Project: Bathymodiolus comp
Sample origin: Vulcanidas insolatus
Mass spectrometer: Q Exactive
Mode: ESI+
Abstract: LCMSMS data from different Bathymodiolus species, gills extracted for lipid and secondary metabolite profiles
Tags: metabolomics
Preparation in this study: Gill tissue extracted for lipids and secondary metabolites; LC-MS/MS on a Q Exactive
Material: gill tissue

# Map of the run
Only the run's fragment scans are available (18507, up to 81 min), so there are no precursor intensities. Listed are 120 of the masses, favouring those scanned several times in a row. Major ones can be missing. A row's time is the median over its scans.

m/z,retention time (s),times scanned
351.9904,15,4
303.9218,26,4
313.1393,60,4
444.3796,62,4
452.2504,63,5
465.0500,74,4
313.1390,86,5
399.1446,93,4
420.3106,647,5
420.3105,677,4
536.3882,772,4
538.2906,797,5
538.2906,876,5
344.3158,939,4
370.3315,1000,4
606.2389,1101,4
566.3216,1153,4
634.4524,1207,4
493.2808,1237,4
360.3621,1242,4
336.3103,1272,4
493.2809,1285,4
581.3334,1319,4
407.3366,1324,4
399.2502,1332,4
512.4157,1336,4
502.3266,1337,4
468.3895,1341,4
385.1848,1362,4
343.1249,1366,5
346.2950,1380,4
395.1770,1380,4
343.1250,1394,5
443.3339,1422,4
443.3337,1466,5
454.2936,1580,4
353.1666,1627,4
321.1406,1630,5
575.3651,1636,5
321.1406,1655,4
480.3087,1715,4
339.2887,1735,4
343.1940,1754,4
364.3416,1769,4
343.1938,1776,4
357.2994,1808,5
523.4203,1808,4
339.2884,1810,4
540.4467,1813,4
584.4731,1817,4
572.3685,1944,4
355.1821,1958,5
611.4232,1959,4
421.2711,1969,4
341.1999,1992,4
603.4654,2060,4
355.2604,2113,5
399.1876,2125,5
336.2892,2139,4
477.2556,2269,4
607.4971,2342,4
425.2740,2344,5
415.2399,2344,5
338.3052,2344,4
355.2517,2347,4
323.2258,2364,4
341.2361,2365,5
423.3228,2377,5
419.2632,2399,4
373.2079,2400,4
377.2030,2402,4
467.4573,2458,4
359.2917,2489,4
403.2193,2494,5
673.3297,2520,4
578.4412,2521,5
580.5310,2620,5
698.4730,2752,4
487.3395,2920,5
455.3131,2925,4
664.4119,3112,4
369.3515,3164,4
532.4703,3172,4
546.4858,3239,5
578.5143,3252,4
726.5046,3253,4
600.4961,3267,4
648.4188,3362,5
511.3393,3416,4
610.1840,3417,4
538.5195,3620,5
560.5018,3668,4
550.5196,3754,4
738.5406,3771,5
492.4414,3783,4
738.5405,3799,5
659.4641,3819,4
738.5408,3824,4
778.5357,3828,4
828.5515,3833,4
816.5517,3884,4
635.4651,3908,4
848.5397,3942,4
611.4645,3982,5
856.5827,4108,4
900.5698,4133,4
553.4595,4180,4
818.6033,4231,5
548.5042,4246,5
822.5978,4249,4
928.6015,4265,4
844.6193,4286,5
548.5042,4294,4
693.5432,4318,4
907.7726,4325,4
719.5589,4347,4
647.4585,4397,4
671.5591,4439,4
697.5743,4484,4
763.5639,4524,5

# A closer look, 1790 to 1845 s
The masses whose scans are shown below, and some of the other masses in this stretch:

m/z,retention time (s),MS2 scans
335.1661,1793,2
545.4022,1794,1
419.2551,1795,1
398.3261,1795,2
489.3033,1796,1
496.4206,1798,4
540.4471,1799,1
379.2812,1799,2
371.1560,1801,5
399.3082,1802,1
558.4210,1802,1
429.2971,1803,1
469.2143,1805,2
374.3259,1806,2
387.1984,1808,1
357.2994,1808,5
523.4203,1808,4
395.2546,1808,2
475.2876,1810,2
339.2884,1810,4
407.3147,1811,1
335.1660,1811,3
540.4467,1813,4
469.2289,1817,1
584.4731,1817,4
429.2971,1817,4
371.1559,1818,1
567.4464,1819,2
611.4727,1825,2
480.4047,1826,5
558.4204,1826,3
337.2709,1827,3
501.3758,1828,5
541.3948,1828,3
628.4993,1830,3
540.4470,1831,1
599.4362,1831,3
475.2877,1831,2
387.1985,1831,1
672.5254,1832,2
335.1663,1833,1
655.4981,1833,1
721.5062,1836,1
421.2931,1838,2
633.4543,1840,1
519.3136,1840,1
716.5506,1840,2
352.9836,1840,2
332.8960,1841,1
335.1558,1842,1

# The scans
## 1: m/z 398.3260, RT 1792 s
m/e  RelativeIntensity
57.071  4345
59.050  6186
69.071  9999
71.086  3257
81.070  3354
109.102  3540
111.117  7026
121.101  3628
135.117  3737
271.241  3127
A weak lead: MG 20:3, C23H40O4, [M+NH4]+. Confidence 0.67.
Annotated peaks:
135.117 C10H15+
121.101 C9H13+
111.117 C8H15+
109.102 C8H13+
81.070 C6H9+
71.086 C5H11+
69.071 C5H9+
59.050 C3H7O+
57.071 C4H9+

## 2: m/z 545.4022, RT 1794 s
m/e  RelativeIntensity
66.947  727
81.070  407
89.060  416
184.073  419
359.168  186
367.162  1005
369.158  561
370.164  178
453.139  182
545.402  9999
Small ions: 89.060 C4H9O2+, 81.070 C6H9+. Often a marker: 89.060 (polyethylene glycol unit); isomers are possible. Formula: undetermined. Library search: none.

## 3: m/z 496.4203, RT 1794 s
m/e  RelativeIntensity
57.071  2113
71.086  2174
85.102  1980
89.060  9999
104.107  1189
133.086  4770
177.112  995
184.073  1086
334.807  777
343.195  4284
[M+NH4]+ of C26H54O7; a weak lead is 3,6,9,12,15,18-Hexaoxadotriacontan-1-ol, CCCCCCCCCCCCCCOCCOCCOCCOCCOCCOCCO or something close to it. Confidence 0.55. Class: Organooxygen compounds.
Annotated peaks:
85.102 C6H13+
71.086 C5H11+
57.071 C4H9+

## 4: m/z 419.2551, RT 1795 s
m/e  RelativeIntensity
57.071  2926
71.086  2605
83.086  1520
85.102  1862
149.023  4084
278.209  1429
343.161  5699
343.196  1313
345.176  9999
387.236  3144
Ion formula probably C23H40KO4+. Another ion of the same compound would help confirm this.

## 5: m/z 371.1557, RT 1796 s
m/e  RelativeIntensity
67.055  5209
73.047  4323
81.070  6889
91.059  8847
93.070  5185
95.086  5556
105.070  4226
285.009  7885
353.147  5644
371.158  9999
Neutral losses: H2O to 353.147. Small ions: 105.070 C8H9+, 95.086 C7H11+, 93.070 C7H9+, 81.070 C6H9+, 67.055 C5H7+. Formula: undetermined. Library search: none.

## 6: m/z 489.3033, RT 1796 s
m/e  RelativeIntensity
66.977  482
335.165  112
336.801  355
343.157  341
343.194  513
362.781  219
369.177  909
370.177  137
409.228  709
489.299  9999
Formula: undetermined. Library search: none.

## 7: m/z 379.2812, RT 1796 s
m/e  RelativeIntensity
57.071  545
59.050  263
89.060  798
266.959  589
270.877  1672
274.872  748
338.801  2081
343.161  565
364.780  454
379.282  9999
Likely formula C21H40O4 ([M+Na]+, ion C21H40NaO4+).

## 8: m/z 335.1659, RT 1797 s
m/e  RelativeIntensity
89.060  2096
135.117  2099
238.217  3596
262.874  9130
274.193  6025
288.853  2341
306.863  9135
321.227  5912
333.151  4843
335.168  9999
Small ions: 135.117 C10H15+, 89.060 C4H9O2+. Often a marker: 89.060 (polyethylene glycol unit); isomers are possible. Formula: undetermined. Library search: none.

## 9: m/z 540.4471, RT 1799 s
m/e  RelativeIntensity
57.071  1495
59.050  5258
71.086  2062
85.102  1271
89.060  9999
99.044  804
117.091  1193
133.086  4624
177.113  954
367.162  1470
[M+NH4]+ of C28H58O8; a weak lead is CCCCCCCCCCCCCCOCCOCCOCCOCCOCCOCCOCCO or something close to it. Confidence 0.52.
Possible structures for C28H58O8 [M+NH4]+ (probability):
0.29 CCCCCCCCCCCCCCOCCOCCOCCOCCOCCOCCOCCO
0.17 CCCCCCCCCCCCOCC(C)OCC(C)OCCOCCOCCOCCOCCO
0.10 CCCCCCCCCCCCCOCC(C)OCCOCCOCCOCCOCCOCCO
0.44 something else
Annotated peaks:
117.091 C6H13O2+
99.044 C5H7O2+
85.102 C6H13+
71.086 C5H11+
59.050 C3H7O+
57.071 C4H9+

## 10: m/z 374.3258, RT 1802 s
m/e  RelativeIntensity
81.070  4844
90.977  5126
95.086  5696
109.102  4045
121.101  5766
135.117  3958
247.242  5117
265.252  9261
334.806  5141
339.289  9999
The ion is C21H44NO4+. Confidence 1.00.
Annotated peaks:
247.242 C18H31+
135.117 C10H15+
121.101 C9H13+
109.102 C8H13+
95.086 C7H11+
81.070 C6H9+

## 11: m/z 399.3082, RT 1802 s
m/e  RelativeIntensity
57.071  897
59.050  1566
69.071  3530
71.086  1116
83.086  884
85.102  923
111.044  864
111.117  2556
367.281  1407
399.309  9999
Small ions: 111.117 C8H15+, 111.044 C6H7O2+, 85.102 C6H13+, 83.086 C6H11+, 71.086 C5H11+, 69.071 C5H9+, 57.071 C4H9+. Formula: undetermined. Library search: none.

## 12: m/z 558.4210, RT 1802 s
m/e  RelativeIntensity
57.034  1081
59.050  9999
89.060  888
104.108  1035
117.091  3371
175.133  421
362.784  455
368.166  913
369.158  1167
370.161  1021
Tentatively PPG (9), CC(O)COC(C)COC(C)COC(C)COC(C)COC(C)COC(C)COC(C)COC(C)CO (C27H56O10, [M+NH4]+). Confidence 0.56.
Possible structures for C27H56O10 [M+NH4]+ (probability):
0.56 PPG (9), CC(O)COC(C)COC(C)COC(C)COC(C)COC(C)COC(C)COC(C)COC(C)CO
0.44 something else
Annotated peaks:
175.133 C9H19O3+
117.091 C6H13O2+
89.060 C4H9O2+
59.050 C3H7O+
57.034 C3H5O+

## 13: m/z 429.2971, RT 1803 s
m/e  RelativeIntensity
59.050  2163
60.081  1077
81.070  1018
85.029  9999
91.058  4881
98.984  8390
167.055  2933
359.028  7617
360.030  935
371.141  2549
Ion formula probably C22H46KO5+. Another ion of the same compound would help confirm this. Confidence 0.63.
Annotated peaks:
98.984 C2H4KO2+
85.029 C4H5O2+
81.070 C6H9+
59.050 C3H7O+

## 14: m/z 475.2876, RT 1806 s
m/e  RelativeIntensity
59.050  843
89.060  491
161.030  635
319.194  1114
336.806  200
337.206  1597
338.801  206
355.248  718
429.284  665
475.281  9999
Neutral losses: CH2O2 to 429.284. Small ions: 89.060 C4H9O2+. Often a marker: 89.060 (polyethylene glycol unit); isomers are possible. Formula: undetermined. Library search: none.

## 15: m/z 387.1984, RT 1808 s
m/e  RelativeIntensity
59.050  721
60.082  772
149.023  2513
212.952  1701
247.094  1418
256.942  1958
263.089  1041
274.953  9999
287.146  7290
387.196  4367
Small ions: 60.082 C3H10N+, 59.050 C3H7O+. Formula: undetermined. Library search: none.

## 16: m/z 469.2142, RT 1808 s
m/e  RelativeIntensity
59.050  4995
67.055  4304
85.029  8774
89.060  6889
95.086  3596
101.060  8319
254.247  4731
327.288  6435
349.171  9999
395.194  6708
Small ions: 101.060 C5H9O2+, 95.086 C7H11+, 89.060 C4H9O2+, 85.029 C4H5O2+, 67.055 C5H7+. Often a marker: 89.060 (polyethylene glycol unit); isomers are possible. Formula: undetermined. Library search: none.

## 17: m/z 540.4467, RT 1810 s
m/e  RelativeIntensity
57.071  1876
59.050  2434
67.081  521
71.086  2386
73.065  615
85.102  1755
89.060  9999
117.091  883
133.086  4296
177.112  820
[M+NH4]+ of C28H58O8; a weak lead is CCCCCCCCCCCCCCOCCOCCOCCOCCOCCOCCOCCO or something close to it. Confidence 0.52.
Possible structures for C28H58O8 [M+NH4]+ (probability):
0.29 CCCCCCCCCCCCCCOCCOCCOCCOCCOCCOCCOCCO
0.17 CCCCCCCCCCCCOCC(C)OCC(C)OCCOCCOCCOCCOCCO
0.10 CCCCCCCCCCCCCOCC(C)OCCOCCOCCOCCOCCOCCO
0.44 something else
Annotated peaks:
117.091 C6H13O2+
85.102 C6H13+
73.065 C4H9O+
71.086 C5H11+
59.050 C3H7O+
57.071 C4H9+

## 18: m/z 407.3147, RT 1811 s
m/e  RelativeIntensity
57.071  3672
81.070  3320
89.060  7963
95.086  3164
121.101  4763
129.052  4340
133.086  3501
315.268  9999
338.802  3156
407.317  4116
Ion formula probably C25H43O4+. A better scan would help confirm this. Confidence 0.84.
Annotated peaks:
407.317 C25H43O4+ (precursor)
121.101 C9H13+
95.086 C7H11+
81.070 C6H9+
57.071 C4H9+

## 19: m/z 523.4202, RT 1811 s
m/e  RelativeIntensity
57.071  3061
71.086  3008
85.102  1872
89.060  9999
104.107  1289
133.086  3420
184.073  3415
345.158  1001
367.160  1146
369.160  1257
Appears at about the same time as scan 17, and the two masses fit one molecule, C28H58O8, as [M+NH4]+ there and [M+H]+ here. Going by this scan only: Small ions: 133.086 C6H13O3+, 104.107 C5H14NO+, 89.060 C4H9O2+, 85.102 C6H13+, 71.086 C5H11+. Often a marker: 133.086 (polyethylene glycol unit), 89.060 (polyethylene glycol unit); isomers are possible. Formula: undetermined. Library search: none.

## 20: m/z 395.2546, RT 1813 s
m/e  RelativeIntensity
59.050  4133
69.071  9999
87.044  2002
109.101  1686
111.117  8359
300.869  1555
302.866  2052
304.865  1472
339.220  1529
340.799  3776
Small ions: 111.117 C8H15+, 109.101 C8H13+, 87.044 C4H7O2+, 69.071 C5H9+. Formula: undetermined. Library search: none.

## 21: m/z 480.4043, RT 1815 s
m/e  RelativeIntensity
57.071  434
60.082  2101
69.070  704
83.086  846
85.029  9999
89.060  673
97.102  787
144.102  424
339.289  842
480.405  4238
The ion is C29H54NO4+. Confidence 1.00.
Annotated peaks:
480.405 C29H54NO4+ (precursor)
144.102 C7H14NO2+
97.102 C7H13+
85.029 C4H5O2+
83.086 C6H11+
69.070 C5H9+
60.082 C3H10N+
57.071 C4H9+

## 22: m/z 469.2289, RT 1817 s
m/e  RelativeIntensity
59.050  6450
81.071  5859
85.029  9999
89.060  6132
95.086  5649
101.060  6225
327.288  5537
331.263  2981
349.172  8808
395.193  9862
Small ions: 101.060 C5H9O2+, 95.086 C7H11+, 89.060 C4H9O2+, 85.029 C4H5O2+, 81.071 C6H9+. Often a marker: 89.060 (polyethylene glycol unit); isomers are possible. Candidate ion formulas, none certain: C21H33N4O8+, score 0.18. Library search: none.

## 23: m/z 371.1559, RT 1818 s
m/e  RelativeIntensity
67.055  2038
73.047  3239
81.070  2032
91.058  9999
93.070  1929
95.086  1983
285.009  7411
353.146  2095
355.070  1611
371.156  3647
Neutral losses: H2O to 353.146. Small ions: 95.086 C7H11+, 93.070 C7H9+, 81.070 C6H9+, 67.055 C5H7+. Formula: undetermined. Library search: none.

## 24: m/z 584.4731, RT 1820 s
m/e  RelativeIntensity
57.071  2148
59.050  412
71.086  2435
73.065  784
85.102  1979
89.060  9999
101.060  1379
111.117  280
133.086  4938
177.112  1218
[M+NH4]+ of C30H62O9; a weak lead is CCCCCCCCCCCCCCOCCOCCOCCOCCOCCOCCOCCOCCO or something close to it. Confidence 0.61. Class: Organooxygen compounds.
Annotated peaks:
177.112 C8H17O4+
133.086 C6H13O3+
101.060 C5H9O2+
89.060 C4H9O2+
85.102 C6H13+
73.065 C4H9O+
71.086 C5H11+
59.050 C3H7O+
57.071 C4H9+

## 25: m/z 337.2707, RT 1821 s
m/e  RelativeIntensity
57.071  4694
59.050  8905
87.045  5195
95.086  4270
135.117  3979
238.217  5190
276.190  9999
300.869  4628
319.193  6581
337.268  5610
Small ions: 95.086 C7H11+, 87.045 C4H7O2+. Formula: undetermined. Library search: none.

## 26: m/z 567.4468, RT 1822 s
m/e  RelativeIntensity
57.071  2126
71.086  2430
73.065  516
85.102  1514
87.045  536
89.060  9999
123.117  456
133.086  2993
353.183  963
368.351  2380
Appears at about the same time as scan 24, and together they fit one molecule, C30H62O9, as [M+NH4]+ there and [M+H]+ here. The ion is then C30H63O9+.
Possible structures for C30H62O9 [M+H]+ (probability):
0.51 CCCCCCCCCCCCCCOCCOCCOCCOCCOCCOCCOCCOCCO
0.49 something else
Annotated peaks:
133.086 C6H13O3+
123.117 C9H15+
89.060 C4H9O2+
87.045 C4H7O2+
85.102 C6H13+
73.065 C4H9O+
71.086 C5H11+
57.071 C4H9+

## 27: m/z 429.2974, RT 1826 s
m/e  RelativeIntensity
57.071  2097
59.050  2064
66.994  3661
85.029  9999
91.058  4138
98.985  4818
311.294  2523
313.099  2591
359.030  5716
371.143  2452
Ion formula probably C25H42NaO4+. Another ion of the same compound would help confirm this.

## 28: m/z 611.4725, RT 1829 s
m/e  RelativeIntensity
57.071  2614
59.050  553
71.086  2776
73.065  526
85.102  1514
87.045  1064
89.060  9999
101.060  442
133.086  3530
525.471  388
[M+H]+ of C32H66O10; a weak lead is CCCCCCCCCCCCCCOCCOCCOCCOCCOCCOCCOCCOCCOCCO or something close to it. Confidence 0.54.
Annotated peaks:
133.086 C6H13O3+
101.060 C5H9O2+
89.060 C4H9O2+
87.045 C4H7O2+
85.102 C6H13+
73.065 C4H9O+
71.086 C5H11+
59.050 C3H7O+
57.071 C4H9+

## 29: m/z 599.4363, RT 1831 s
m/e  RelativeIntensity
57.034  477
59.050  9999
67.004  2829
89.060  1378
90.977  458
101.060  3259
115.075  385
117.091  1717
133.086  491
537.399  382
[M+H]+ of C30H62O11; a weak lead is CC(O)COC(C)COC(C)COC(C)COC(C)COCC(C)OCC(C)OCC(C)OCC(C)OCC(C)O or something close to it. Confidence 0.52.
Annotated peaks:
133.086 C6H13O3+
117.091 C6H13O2+
101.060 C5H9O2+
89.060 C4H9O2+
59.050 C3H7O+
57.034 C3H5O+

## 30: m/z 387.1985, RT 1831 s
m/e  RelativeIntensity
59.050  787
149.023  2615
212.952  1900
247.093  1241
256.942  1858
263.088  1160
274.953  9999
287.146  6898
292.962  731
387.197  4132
Small ions: 59.050 C3H7O+. Formula: undetermined. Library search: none.

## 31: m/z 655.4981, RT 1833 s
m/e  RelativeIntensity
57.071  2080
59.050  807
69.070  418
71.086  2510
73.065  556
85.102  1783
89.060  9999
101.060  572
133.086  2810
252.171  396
[M+H]+ of C34H70O11; a weak lead is CCCCCCCCCCCCCCOCCOCCOCCOCCOCCOCCOCCOCCOCCOCCO or something close to it. Confidence 0.66.
Annotated peaks:
133.086 C6H13O3+
101.060 C5H9O2+
89.060 C4H9O2+
85.102 C6H13+
73.065 C4H9O+
71.086 C5H11+
69.070 C5H9+
59.050 C3H7O+
57.071 C4H9+

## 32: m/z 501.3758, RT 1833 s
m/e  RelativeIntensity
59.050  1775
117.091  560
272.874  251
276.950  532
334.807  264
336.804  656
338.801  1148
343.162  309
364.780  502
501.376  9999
Ion formula probably C26H54NaO7+. Another ion of the same compound would help confirm this.

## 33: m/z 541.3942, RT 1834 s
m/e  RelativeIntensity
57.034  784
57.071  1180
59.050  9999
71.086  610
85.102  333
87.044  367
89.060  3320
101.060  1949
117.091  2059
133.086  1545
[M+H]+ of C27H56O10; probably PPG (9), CC(O)COC(C)COC(C)COC(C)COC(C)COC(C)COC(C)COC(C)COC(C)CO or a near isomer. Confidence 0.78.
Possible structures for C27H56O10 [M+H]+ (probability):
0.50 PPG (9), CC(O)COC(C)COC(C)COC(C)COC(C)COC(C)COC(C)COC(C)COC(C)CO
0.50 something else
Annotated peaks:
133.086 C6H13O3+
117.091 C6H13O2+
101.060 C5H9O2+
89.060 C4H9O2+
71.086 C5H11+
59.050 C3H7O+
57.071 C4H9+
57.034 C3H5O+

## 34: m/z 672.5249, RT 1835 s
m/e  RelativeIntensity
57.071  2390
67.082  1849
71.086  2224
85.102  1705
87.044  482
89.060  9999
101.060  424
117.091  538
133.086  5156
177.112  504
Comes out with scan 31, and together they fit one molecule, C34H70O11, as [M+H]+ there and [M+NH4]+ here. [M+NH4]+ of C34H70O11; a weak lead is CCCCCCCCCCCCCCOCCOCCOCCOCCOCCOCCOCCOCCOCCOCCO or something close to it. Confidence 0.59.
Annotated peaks:
177.112 C8H17O4+
133.086 C6H13O3+
117.091 C6H13O2+
101.060 C5H9O2+
89.060 C4H9O2+
87.044 C4H7O2+
85.102 C6H13+
71.086 C5H11+
57.071 C4H9+

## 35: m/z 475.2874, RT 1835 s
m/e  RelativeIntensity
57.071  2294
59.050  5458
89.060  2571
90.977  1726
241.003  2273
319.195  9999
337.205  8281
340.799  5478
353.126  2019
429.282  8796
Neutral losses: CH2O2 to 429.282. Small ions: 89.060 C4H9O2+, 59.050 C3H7O+. Often a marker: 89.060 (polyethylene glycol unit); isomers are possible. Formula: undetermined. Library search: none.

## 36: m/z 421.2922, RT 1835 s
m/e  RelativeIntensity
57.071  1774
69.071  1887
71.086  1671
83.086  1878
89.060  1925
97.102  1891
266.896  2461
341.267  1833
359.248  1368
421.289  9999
Small ions: 97.102 C7H13+, 89.060 C4H9O2+, 83.086 C6H11+, 71.086 C5H11+. Often a marker: 89.060 (polyethylene glycol unit); isomers are possible. Formula: undetermined. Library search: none.

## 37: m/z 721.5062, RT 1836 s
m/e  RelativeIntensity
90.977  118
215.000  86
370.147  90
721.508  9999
The ion is C36H74NaO12+. Another ion of the same compound would help confirm this.

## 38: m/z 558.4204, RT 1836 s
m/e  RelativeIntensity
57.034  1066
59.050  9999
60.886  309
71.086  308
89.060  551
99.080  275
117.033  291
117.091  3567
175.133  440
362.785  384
Tentatively PPG (9), CC(O)COC(C)COC(C)COC(C)COC(C)COC(C)COC(C)COC(C)COC(C)CO (C27H56O10, [M+NH4]+). Confidence 0.58.
Possible structures for C27H56O10 [M+NH4]+ (probability):
0.58 PPG (9), CC(O)COC(C)COC(C)COC(C)COC(C)COC(C)COC(C)COC(C)COC(C)CO
0.42 something else
Annotated peaks:
175.133 C9H19O3+
117.091 C6H13O2+
89.060 C4H9O2+
59.050 C3H7O+
57.034 C3H5O+

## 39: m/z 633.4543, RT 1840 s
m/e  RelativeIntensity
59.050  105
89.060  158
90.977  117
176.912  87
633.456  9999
Likely formula C32H66O10 ([M+Na]+, ion C32H66NaO10+). Another ion of the same compound would help confirm this. Confidence 0.92.
Annotated peaks:
633.456 C32H66NaO10+ (precursor)
89.060 C4H9O2+
59.050 C3H7O+

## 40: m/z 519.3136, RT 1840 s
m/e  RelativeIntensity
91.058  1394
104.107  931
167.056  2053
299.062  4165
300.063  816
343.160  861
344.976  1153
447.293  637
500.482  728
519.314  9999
Small ions: 104.107 C5H14NO+. Often a marker: 104.107 (choline); isomers are possible. Formula: undetermined. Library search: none.

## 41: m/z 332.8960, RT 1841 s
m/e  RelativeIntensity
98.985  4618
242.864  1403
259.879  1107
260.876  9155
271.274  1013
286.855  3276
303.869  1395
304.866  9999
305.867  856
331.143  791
Reads as inorganic or metal-containing ion. Confidence 0.80.

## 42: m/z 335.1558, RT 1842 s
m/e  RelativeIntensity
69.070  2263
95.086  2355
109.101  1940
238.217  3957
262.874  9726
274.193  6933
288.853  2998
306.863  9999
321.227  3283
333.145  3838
Small ions: 109.101 C8H13+, 95.086 C7H11+, 69.070 C5H9+. Formula: undetermined. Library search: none.

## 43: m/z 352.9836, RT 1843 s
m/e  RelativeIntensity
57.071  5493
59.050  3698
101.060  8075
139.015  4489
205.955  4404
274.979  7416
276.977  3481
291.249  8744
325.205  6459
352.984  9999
Small ions: 101.060 C5H9O2+, 57.071 C4H9+. Formula: undetermined. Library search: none.

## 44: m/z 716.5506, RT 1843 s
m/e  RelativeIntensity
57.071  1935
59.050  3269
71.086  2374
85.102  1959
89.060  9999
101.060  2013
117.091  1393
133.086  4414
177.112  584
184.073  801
[M+NH4]+ of C36H74O12; a weak lead is CCCCCCCCCCCCCCOCCOCCOCCOCCOCCOCCOCCOCCOCCOCCOCCO or something close to it. Confidence 0.54.
Annotated peaks:
177.112 C8H17O4+
133.086 C6H13O3+
117.091 C6H13O2+
101.060 C5H9O2+
89.060 C4H9O2+
85.102 C6H13+
71.086 C5H11+
59.050 C3H7O+
57.071 C4H9+

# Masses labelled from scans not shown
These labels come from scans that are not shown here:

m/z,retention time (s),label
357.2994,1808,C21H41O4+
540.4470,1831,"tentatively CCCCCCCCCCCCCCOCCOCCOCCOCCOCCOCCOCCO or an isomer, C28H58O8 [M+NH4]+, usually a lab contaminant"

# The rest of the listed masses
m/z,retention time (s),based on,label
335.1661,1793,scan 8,unassigned
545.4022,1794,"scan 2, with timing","probably [M+Na]+ of the molecule that gives 540.4471 (tentatively CCCCCCCCCCCCCCOCCOCCOCCOCCOCCOCCOCCO or an isomer), usually a lab contaminant"
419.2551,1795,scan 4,tentatively C23H40KO4+
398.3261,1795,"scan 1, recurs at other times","tentatively MG 20:3, C23H40O4 [M+NH4]+ (perhaps background, or a peak's tail)"
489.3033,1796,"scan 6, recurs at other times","unassigned (perhaps background, or a peak's tail)"
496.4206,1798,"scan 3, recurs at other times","tentatively 3,6,9,12,15,18-Hexaoxadotriacontan-1-ol or an isomer, C26H54O7 [M+NH4]+, usually a lab contaminant (perhaps background, or a peak's tail)"
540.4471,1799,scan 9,"tentatively CCCCCCCCCCCCCCOCCOCCOCCOCCOCCOCCOCCO or an isomer, C28H58O8 [M+NH4]+, usually a lab contaminant"
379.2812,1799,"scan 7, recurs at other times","probably C21H40O4 [M+Na]+ (perhaps background, or a peak's tail)"
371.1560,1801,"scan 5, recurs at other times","unassigned (perhaps background, or a peak's tail)"
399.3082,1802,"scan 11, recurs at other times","unassigned (perhaps background, or a peak's tail)"
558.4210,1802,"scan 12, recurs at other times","tentatively PPG (9), C27H56O10 [M+NH4]+, usually a lab contaminant (perhaps background, or a peak's tail)"
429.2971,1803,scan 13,tentatively C22H46KO5+
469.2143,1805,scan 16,unassigned
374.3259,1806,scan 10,C21H44NO4+
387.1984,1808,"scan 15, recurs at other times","unassigned (perhaps background, or a peak's tail)"
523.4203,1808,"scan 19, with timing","probably [M+H]+ of the molecule that gives 540.4467 (tentatively CCCCCCCCCCCCCCOCCOCCOCCOCCOCCOCCOCCO or an isomer), usually a lab contaminant"
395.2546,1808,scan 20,unassigned
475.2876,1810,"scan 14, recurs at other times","unassigned (perhaps background, or a peak's tail)"
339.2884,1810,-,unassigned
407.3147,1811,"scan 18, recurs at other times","tentatively C25H43O4+ (perhaps background, or a peak's tail)"
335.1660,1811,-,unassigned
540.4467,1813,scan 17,"tentatively CCCCCCCCCCCCCCOCCOCCOCCOCCOCCOCCOCCO or an isomer, C28H58O8 [M+NH4]+, usually a lab contaminant"
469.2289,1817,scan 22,unassigned
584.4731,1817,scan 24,"tentatively CCCCCCCCCCCCCCOCCOCCOCCOCCOCCOCCOCCOCCO or an isomer, C30H62O9 [M+NH4]+, usually a lab contaminant"
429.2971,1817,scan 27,tentatively C25H42NaO4+
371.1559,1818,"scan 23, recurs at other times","unassigned (perhaps background, or a peak's tail)"
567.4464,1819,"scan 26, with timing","probably [M+H]+ of the molecule that gives 584.4731 (tentatively CCCCCCCCCCCCCCOCCOCCOCCOCCOCCOCCOCCOCCO or an isomer), usually a lab contaminant"
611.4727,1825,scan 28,"tentatively CCCCCCCCCCCCCCOCCOCCOCCOCCOCCOCCOCCOCCOCCO or an isomer, C32H66O10 [M+H]+, usually a lab contaminant"
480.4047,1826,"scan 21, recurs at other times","C29H54NO4+ (perhaps background, or a peak's tail)"
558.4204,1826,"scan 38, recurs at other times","tentatively PPG (9), C27H56O10 [M+NH4]+, usually a lab contaminant (perhaps background, or a peak's tail)"
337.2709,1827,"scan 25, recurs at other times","unassigned (perhaps background, or a peak's tail)"
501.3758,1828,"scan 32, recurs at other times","tentatively C26H54NaO7+ (perhaps background, or a peak's tail)"
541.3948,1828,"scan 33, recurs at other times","likely PPG (9) or an isomer, C27H56O10 [M+H]+, usually a lab contaminant (perhaps background, or a peak's tail)"
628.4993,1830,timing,"probably [M+NH4]+ of the molecule that gives 611.4727 (tentatively CCCCCCCCCCCCCCOCCOCCOCCOCCOCCOCCOCCOCCOCCO or an isomer), usually a lab contaminant"
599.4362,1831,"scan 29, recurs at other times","tentatively CC(O)COC(C)COC(C)COC(C)COC(C)COCC(C)OCC(C)OCC(C)OCC(C)OCC(C)O or an isomer, C30H62O11 [M+H]+, usually a lab contaminant (perhaps background, or a peak's tail)"
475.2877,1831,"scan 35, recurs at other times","unassigned (perhaps background, or a peak's tail)"
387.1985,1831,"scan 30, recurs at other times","unassigned (perhaps background, or a peak's tail)"
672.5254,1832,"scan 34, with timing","probably [M+NH4]+ of the molecule that gives 655.4981 (C34H70O11), usually a lab contaminant"
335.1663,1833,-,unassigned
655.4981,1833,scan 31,"tentatively CCCCCCCCCCCCCCOCCOCCOCCOCCOCCOCCOCCOCCOCCOCCO or an isomer, C34H70O11 [M+H]+, usually a lab contaminant"
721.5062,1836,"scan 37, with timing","probably [M+Na]+ of the molecule that gives 716.5506 (C36H74O12), usually a lab contaminant"
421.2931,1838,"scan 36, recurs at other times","unassigned (perhaps background, or a peak's tail)"
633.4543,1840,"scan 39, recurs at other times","probably C32H66O10 [M+Na]+ (perhaps background, or a peak's tail)"
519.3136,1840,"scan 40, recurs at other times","unassigned (perhaps background, or a peak's tail)"
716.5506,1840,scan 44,"tentatively CCCCCCCCCCCCCCOCCOCCOCCOCCOCCOCCOCCOCCOCCOCCOCCO or an isomer, C36H74O12 [M+NH4]+, usually a lab contaminant"
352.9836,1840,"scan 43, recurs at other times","unassigned (perhaps background, or a peak's tail)"
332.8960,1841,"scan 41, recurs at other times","probably an inorganic or metal-containing ion (perhaps background, or a peak's tail)"
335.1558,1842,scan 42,unassigned

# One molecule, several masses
- At 1799 s, 2 masses probably come from one molecule, tentatively CCCCCCCCCCCCCCOCCOCCOCCOCCOCCOCCOCCO or an isomer (C28H58O8), usually a lab contaminant: 540.4471 [M+NH4]+ and 545.4022 [M+Na]+.
- At 1813 s, 2 masses probably come from one molecule, tentatively CCCCCCCCCCCCCCOCCOCCOCCOCCOCCOCCOCCO or an isomer (C28H58O8), usually a lab contaminant: 540.4467 [M+NH4]+ and 523.4203 [M+H]+.
- At 1817 s, 2 masses probably come from one molecule, tentatively CCCCCCCCCCCCCCOCCOCCOCCOCCOCCOCCOCCOCCO or an isomer (C30H62O9), usually a lab contaminant: 584.4731 [M+NH4]+ and 567.4464 [M+H]+.
- At 1825 s, 2 masses probably come from one molecule, tentatively CCCCCCCCCCCCCCOCCOCCOCCOCCOCCOCCOCCOCCOCCO or an isomer (C32H66O10), usually a lab contaminant: 611.4727 [M+H]+ and 628.4993 [M+NH4]+.
- At 1833 s, 2 masses probably come from one molecule, tentatively CCCCCCCCCCCCCCOCCOCCOCCOCCOCCOCCOCCOCCOCCOCCO or an isomer (C34H70O11), usually a lab contaminant: 655.4981 [M+H]+ and 672.5254 [M+NH4]+.
- At 1840 s, 2 masses probably come from one molecule, tentatively CCCCCCCCCCCCCCOCCOCCOCCOCCOCCOCCOCCOCCOCCOCCOCCO or an isomer (C36H74O12), usually a lab contaminant: 716.5506 [M+NH4]+ and 721.5062 [M+Na]+.